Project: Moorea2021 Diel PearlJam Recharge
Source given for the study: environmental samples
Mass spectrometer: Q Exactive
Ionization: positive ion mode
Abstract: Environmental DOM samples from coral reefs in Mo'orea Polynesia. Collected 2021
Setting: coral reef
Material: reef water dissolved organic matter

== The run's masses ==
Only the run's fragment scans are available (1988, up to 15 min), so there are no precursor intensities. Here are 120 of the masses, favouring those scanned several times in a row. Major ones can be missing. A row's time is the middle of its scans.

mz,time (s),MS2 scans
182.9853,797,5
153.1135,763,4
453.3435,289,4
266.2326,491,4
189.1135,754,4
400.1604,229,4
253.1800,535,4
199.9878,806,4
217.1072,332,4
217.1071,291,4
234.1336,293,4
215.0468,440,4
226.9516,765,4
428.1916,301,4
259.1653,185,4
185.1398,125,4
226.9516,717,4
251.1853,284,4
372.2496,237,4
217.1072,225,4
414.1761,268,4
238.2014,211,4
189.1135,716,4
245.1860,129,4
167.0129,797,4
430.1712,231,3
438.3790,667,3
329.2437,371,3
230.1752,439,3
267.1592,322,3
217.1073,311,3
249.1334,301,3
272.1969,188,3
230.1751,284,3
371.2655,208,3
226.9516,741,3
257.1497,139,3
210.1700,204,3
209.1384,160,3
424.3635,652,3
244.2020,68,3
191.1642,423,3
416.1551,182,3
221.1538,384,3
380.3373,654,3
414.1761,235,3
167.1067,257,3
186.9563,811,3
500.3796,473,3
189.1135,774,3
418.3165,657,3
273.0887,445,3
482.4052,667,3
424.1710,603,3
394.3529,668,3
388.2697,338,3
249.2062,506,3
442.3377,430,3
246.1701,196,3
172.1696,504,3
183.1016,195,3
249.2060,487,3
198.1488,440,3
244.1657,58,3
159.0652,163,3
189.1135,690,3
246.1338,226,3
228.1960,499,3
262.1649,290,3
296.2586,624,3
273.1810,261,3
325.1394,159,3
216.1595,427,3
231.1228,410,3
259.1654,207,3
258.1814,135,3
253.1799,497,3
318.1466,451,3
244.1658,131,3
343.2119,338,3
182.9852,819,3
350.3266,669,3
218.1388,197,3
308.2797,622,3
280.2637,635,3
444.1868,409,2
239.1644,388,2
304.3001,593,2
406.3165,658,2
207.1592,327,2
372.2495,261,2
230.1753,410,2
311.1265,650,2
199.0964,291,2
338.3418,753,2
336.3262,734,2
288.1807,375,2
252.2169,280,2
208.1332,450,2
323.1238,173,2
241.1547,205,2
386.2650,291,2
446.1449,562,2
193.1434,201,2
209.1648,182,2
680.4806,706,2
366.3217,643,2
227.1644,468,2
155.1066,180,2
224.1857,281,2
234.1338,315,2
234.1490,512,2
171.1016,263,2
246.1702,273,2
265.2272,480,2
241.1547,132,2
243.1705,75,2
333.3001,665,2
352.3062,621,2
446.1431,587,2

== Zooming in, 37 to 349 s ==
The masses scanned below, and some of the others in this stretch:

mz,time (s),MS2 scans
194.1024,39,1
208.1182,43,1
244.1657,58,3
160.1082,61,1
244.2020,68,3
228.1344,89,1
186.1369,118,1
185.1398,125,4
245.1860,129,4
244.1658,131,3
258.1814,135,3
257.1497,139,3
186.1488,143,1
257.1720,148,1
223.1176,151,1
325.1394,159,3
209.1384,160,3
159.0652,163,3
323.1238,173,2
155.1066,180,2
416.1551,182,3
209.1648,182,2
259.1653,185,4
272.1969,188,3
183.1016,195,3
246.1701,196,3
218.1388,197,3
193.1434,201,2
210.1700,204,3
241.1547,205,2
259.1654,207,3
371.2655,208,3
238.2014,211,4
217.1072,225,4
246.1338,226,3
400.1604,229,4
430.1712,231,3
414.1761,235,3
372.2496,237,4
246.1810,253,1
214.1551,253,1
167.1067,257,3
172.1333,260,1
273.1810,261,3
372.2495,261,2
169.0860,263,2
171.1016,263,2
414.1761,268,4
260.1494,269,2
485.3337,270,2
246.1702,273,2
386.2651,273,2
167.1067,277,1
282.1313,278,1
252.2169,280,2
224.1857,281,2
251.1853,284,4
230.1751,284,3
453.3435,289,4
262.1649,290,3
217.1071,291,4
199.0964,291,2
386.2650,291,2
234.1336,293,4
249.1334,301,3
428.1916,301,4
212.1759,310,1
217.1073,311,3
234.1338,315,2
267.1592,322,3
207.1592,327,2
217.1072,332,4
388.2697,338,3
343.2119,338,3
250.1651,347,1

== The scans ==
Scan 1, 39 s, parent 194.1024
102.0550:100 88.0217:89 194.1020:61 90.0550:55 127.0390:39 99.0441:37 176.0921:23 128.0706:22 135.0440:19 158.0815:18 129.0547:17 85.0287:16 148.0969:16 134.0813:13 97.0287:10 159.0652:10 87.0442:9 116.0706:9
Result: Ion formula C7H16NO5+; adduct and structure open.

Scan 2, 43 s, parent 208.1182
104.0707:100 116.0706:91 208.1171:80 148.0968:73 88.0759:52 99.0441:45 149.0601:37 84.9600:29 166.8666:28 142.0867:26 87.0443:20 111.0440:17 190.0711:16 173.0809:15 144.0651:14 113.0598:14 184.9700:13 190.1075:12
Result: Ion formula C8H18NO5+; adduct and structure open.

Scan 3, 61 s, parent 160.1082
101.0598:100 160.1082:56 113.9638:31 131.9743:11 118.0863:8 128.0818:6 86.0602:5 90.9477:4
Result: Ion C6H14N3O2+, likely [M+H]+ of C6H13N3O2; structure open. Class: Carboxylic acids and derivatives.
Candidates for C6H13N3O2 [M+H]+, with the chance of each:
Guanidinobutyric acid methyl ester, COC(=O)CCCNC(=N)N (37%)
delta-guanidinovaleric acid, N=C(N)NCCCCC(=O)O (7%)
something else (56%)

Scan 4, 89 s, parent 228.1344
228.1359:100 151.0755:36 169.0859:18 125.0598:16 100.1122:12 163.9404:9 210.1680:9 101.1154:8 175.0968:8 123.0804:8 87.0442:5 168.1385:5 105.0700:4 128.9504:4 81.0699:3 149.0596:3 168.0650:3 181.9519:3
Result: Ion formula probably C10H18N3O3+. This ion alone may not settle the call.

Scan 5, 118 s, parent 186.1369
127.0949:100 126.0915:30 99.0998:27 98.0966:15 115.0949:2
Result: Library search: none. No formula scored well. Fragments with one fitting formula: 126.0915 C7H12NO+.

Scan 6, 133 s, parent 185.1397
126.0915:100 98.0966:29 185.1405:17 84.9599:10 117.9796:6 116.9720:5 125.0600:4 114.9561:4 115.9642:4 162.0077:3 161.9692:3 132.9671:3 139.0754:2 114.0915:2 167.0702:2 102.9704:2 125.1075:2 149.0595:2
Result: Ion formula probably C8H17N4O+. The call may need more than this one scan.

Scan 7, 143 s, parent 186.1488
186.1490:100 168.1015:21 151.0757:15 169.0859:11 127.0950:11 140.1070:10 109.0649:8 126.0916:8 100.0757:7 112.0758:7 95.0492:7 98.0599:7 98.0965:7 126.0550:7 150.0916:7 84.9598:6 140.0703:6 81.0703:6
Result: Ion C10H20NO2+, likely [M+H]+ of C10H19NO2; structure open.

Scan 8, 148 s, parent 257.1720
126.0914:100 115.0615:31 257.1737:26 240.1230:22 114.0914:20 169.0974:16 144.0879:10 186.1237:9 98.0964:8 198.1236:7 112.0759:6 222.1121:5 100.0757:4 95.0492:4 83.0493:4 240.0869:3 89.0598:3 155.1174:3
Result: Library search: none. No formula scored well. Fragments with one fitting formula: 98.0964 C6H12N+.

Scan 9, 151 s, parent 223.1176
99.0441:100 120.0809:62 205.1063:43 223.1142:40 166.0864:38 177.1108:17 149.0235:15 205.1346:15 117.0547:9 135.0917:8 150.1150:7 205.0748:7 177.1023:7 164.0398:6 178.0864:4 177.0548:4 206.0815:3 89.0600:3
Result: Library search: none. No formula scored well. Losses from the precursor: H2O to 205.1063. Fragments with one fitting formula: 166.0864 C9H12NO2+, 135.0917 C8H11N2+, 120.0809 C8H10N+, 117.0547 C5H9O3+.

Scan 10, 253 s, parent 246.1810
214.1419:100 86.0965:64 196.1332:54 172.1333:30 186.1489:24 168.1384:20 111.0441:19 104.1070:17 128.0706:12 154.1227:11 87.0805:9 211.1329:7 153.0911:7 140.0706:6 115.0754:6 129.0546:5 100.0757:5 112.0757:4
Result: Ion C11H24N3O3+, likely [M+H]+ of C11H23N3O3; structure open. A better scan would help confirm this.

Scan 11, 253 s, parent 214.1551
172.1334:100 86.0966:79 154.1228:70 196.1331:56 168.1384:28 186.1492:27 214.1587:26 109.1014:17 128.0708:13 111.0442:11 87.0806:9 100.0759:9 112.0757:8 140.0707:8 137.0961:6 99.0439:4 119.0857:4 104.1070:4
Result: Ion formula probably C10H20N3O2+.

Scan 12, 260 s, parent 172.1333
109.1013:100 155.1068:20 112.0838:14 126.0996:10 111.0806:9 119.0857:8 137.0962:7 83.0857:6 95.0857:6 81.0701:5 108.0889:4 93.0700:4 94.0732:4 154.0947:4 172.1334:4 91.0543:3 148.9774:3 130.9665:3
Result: Fragments: 155.1068 C9H15O2+, 119.0857 C9H11+, 111.0806 C7H11O+, 109.1013 C8H13+. Ion C9H18NO2+, likely [M+NH4]+ of C9H14O2; structure open.

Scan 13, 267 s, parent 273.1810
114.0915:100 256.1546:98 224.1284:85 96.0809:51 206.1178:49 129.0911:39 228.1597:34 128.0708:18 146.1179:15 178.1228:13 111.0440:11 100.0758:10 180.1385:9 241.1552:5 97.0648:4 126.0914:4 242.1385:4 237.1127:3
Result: Ion C13H25N2O4+, likely [M+H]+ of C13H24N2O4; structure open.
Candidates for C13H24N2O4 [M+H]+, with the chance of each:
COC(=O)CCCCCNC(=O)CCCCC(N)=O (in silico) (19%)
something else (81%)

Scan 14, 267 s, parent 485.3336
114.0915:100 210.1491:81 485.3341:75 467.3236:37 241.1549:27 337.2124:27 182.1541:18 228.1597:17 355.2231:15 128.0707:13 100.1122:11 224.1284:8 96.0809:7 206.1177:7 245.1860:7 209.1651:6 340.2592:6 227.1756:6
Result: Fragment formulas: 467.3236 C24H43N4O5+, 337.2124 C18H29N2O4+, 241.1549 C12H21N2O3+, 210.1491 C12H20NO2+, 182.1541 C11H20NO+, 114.0915 C6H12NO+. Ion C24H45N4O6+, likely [M+H]+ of C24H44N4O6; structure open.

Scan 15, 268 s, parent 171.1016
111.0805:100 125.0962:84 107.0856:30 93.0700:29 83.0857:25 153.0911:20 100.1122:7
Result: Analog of 3-phenyllactic acid (O=C(O)C(O)Cc1ccccc1); mass difference +4.0313, +H4. 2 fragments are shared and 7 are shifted. So [M+H]+ of C9H14O3. Probably four more hydrogens; the site is not known. The formula is firmer than the structure.

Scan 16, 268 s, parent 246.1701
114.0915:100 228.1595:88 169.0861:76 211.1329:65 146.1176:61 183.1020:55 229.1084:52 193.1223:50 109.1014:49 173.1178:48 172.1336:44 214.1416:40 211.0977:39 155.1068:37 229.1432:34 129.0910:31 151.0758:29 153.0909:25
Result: Peaks explained: 228.1595 C12H22NO3+, 114.0915 C6H12NO+. Ion formula C12H24NO4+; adduct and structure open.

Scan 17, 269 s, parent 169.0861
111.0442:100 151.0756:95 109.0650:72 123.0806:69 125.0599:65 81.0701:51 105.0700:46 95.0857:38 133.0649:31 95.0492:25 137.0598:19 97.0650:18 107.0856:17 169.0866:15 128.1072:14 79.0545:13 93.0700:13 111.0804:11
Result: Ion formula C9H13O3+; adduct and structure open.
Candidates for C9H12O3 [M+H]+, with the chance of each:
3-methyl-2-(3-oxobutyl)-2H-furan-5-one, CC(=O)CCC1OC(=O)C=C1C (18%)
Epoxyoxophorone, CC1(C)CC(=O)C2OC2(C)C1=O (4%)
2-(3-oxobutyl)cyclopentane-1,3-dione, CC(=O)CCC1C(=O)CCC1=O (3%)
CC(=O)CCC1=C(C)COC1=O (in silico) (3%)
something else (72%)

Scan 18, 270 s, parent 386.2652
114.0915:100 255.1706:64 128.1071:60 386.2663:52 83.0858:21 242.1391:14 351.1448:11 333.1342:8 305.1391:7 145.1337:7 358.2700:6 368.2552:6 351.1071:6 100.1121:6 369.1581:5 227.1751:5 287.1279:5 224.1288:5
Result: Ion C19H36N3O5+, likely [M+H]+ of C19H35N3O5; structure open.

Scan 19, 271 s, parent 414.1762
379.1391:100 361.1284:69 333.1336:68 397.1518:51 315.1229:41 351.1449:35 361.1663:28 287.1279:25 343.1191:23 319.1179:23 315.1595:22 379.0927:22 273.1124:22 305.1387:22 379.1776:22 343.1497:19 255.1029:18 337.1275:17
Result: Ion C19H28NO9+, likely [M+NH4]+ of C19H24O9; structure open.

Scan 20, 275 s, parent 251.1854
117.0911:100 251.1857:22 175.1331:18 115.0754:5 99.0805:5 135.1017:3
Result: Ion formula C12H27O5+; adduct and structure open. Class: Organooxygen compounds.

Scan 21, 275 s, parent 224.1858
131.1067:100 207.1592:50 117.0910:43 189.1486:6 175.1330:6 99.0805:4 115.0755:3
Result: Ion C10H26NO4+, likely [M+NH4]+ of C10H22O4; structure open.
Candidates for C10H22O4 [M+NH4]+, with the chance of each:
COCC(C)OCC(C)OCC(C)O (8%)
3-[3-(3-methoxypropoxy)propoxy]propan-1-ol, COCCCOCCCOCCCO (7%)
1-[1-(2-methoxypropoxy)propan-2-yloxy]propan-2-ol, COC(C)COCC(C)OCC(C)O (7%)
1-[2-(2-methoxypropoxy)propoxy]propan-2-ol, COC(C)COC(C)COCC(C)O (3%)
something else (75%)

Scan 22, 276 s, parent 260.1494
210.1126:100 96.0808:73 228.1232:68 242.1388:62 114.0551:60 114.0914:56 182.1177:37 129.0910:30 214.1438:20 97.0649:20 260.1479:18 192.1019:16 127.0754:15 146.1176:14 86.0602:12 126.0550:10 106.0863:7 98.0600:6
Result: Ion C12H22NO5+, likely [M+H]+ of C12H21NO5; structure open.
Candidates for C12H21NO5 [M+H]+, with the chance of each:
COC(=O)CCCCCNC(=O)CCCC(=O)O (in silico) (15%)
6-(5-carboxypentylamino)-6-oxohexanoic acid, O=C(O)CCCCCNC(=O)CCCCC(=O)O (5%)
something else (80%)

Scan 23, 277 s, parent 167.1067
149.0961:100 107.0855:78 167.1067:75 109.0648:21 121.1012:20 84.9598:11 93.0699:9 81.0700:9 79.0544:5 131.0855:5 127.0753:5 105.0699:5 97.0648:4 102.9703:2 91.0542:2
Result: Assigned ions: 149.0961 C10H13O+, 109.0648 C7H9O+, 107.0855 C8H11+. Ion formula C10H15O2+; adduct and structure open.

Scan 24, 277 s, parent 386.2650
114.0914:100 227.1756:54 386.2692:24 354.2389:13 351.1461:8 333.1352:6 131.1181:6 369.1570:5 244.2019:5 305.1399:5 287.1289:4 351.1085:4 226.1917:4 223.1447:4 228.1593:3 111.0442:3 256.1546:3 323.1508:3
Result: Fragment formulas: 354.2389 C18H32N3O4+, 244.2019 C12H26N3O2+, 227.1756 C12H23N2O2+, 131.1181 C6H15N2O+, 114.0914 C6H12NO+. Ion C19H36N3O5+, likely [M+H]+ of C19H35N3O5; structure open.

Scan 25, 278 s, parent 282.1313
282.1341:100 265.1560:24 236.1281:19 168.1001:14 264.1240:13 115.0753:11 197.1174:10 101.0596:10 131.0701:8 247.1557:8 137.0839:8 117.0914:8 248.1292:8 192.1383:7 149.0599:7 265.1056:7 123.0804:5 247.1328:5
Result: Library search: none. No formula scored well. Losses from the precursor: NH3 to 265.1056. Fragments with one fitting formula: 131.0701 C6H11O3+, 123.0804 C8H11O+, 117.0914 C6H13O2+, 115.0753 C6H11O2+, 101.0596 C5H9O2+.

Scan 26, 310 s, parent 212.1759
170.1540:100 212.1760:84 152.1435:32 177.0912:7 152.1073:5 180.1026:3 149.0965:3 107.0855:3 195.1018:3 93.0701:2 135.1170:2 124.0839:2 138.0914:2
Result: Ion C11H22N3O+, likely [M+H]+ of C11H21N3O; structure open.

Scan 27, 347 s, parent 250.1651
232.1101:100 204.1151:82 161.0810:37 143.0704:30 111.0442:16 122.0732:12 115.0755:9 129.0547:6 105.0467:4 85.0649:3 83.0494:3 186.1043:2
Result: Ion formula C11H24NO5+; adduct and structure open. This ion alone may not settle the call. Some main peaks are unassigned, so the spectrum may be mixed.

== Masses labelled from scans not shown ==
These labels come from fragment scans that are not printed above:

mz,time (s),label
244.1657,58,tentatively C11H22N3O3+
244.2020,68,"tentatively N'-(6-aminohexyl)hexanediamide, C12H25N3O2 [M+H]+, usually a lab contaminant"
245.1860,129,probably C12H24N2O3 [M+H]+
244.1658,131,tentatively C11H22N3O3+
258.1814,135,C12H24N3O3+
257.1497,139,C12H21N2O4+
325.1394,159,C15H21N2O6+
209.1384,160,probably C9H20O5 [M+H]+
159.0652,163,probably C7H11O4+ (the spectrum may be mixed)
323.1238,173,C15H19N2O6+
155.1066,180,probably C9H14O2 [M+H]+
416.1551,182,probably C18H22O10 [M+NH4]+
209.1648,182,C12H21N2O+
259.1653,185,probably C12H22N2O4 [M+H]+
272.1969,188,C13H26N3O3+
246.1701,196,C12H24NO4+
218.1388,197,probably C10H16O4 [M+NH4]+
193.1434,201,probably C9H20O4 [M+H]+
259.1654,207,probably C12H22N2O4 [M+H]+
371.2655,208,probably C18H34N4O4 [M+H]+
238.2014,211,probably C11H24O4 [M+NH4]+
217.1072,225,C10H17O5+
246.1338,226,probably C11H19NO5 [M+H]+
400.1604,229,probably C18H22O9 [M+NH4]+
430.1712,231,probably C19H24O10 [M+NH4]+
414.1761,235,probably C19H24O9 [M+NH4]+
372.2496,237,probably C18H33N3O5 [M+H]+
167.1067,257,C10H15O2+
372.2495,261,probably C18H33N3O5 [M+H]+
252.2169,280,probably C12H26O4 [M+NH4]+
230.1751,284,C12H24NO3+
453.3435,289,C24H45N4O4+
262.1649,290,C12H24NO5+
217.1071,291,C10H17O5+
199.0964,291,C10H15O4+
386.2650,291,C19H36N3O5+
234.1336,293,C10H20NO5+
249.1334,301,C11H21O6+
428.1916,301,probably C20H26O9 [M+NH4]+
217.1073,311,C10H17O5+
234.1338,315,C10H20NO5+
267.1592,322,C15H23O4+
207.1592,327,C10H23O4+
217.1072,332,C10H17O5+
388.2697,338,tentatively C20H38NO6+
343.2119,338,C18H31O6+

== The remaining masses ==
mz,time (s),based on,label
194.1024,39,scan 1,C7H16NO5+
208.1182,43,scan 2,C8H18NO5+
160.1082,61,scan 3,probably C6H13N3O2 [M+H]+
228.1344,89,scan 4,tentatively C10H18N3O3+
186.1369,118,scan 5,unassigned
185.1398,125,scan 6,tentatively C8H17N4O+
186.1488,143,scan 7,probably C10H19NO2 [M+H]+
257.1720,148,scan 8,unassigned
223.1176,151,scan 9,unassigned
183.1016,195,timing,probably [M+H-H2O]+ of the molecule that gives 218.1388 (C10H16O4)
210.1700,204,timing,probably [M+NH4]+ of the molecule that gives 193.1434 (C9H20O4)
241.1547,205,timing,probably [M+H-H2O]+ of the molecule that gives 259.1654 (C12H22N2O4)
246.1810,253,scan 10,probably C11H23N3O3 [M+H]+
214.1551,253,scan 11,tentatively C10H20N3O2+
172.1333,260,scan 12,probably C9H14O2 [M+NH4]+
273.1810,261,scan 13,probably C13H24N2O4 [M+H]+
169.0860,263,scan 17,C9H13O3+
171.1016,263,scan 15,probably C9H14O3 [M+H]+
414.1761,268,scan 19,probably C19H24O9 [M+NH4]+
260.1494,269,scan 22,probably C12H21NO5 [M+H]+
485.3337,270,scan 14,probably C24H44N4O6 [M+H]+
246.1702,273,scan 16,C12H24NO4+
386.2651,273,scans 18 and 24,probably C19H35N3O5 [M+H]+
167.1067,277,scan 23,C10H15O2+
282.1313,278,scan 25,unassigned
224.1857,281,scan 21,probably C10H22O4 [M+NH4]+
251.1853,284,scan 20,C12H27O5+
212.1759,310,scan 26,probably C11H21N3O [M+H]+
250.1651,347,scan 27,probably C11H24NO5+ (the spectrum may be mixed)

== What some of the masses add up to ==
- At 197 s, 2 masses probably come from one molecule, C10H16O4: 218.1388 [M+NH4]+ and 183.1016 [M+H-H2O]+.
- At 201 s, 2 masses probably come from one molecule, C9H20O4: 193.1434 [M+H]+ and 210.1700 [M+NH4]+.
- At 207 s, 2 masses probably come from one molecule, C12H22N2O4: 259.1654 [M+H]+ and 241.1547 [M+H-H2O]+.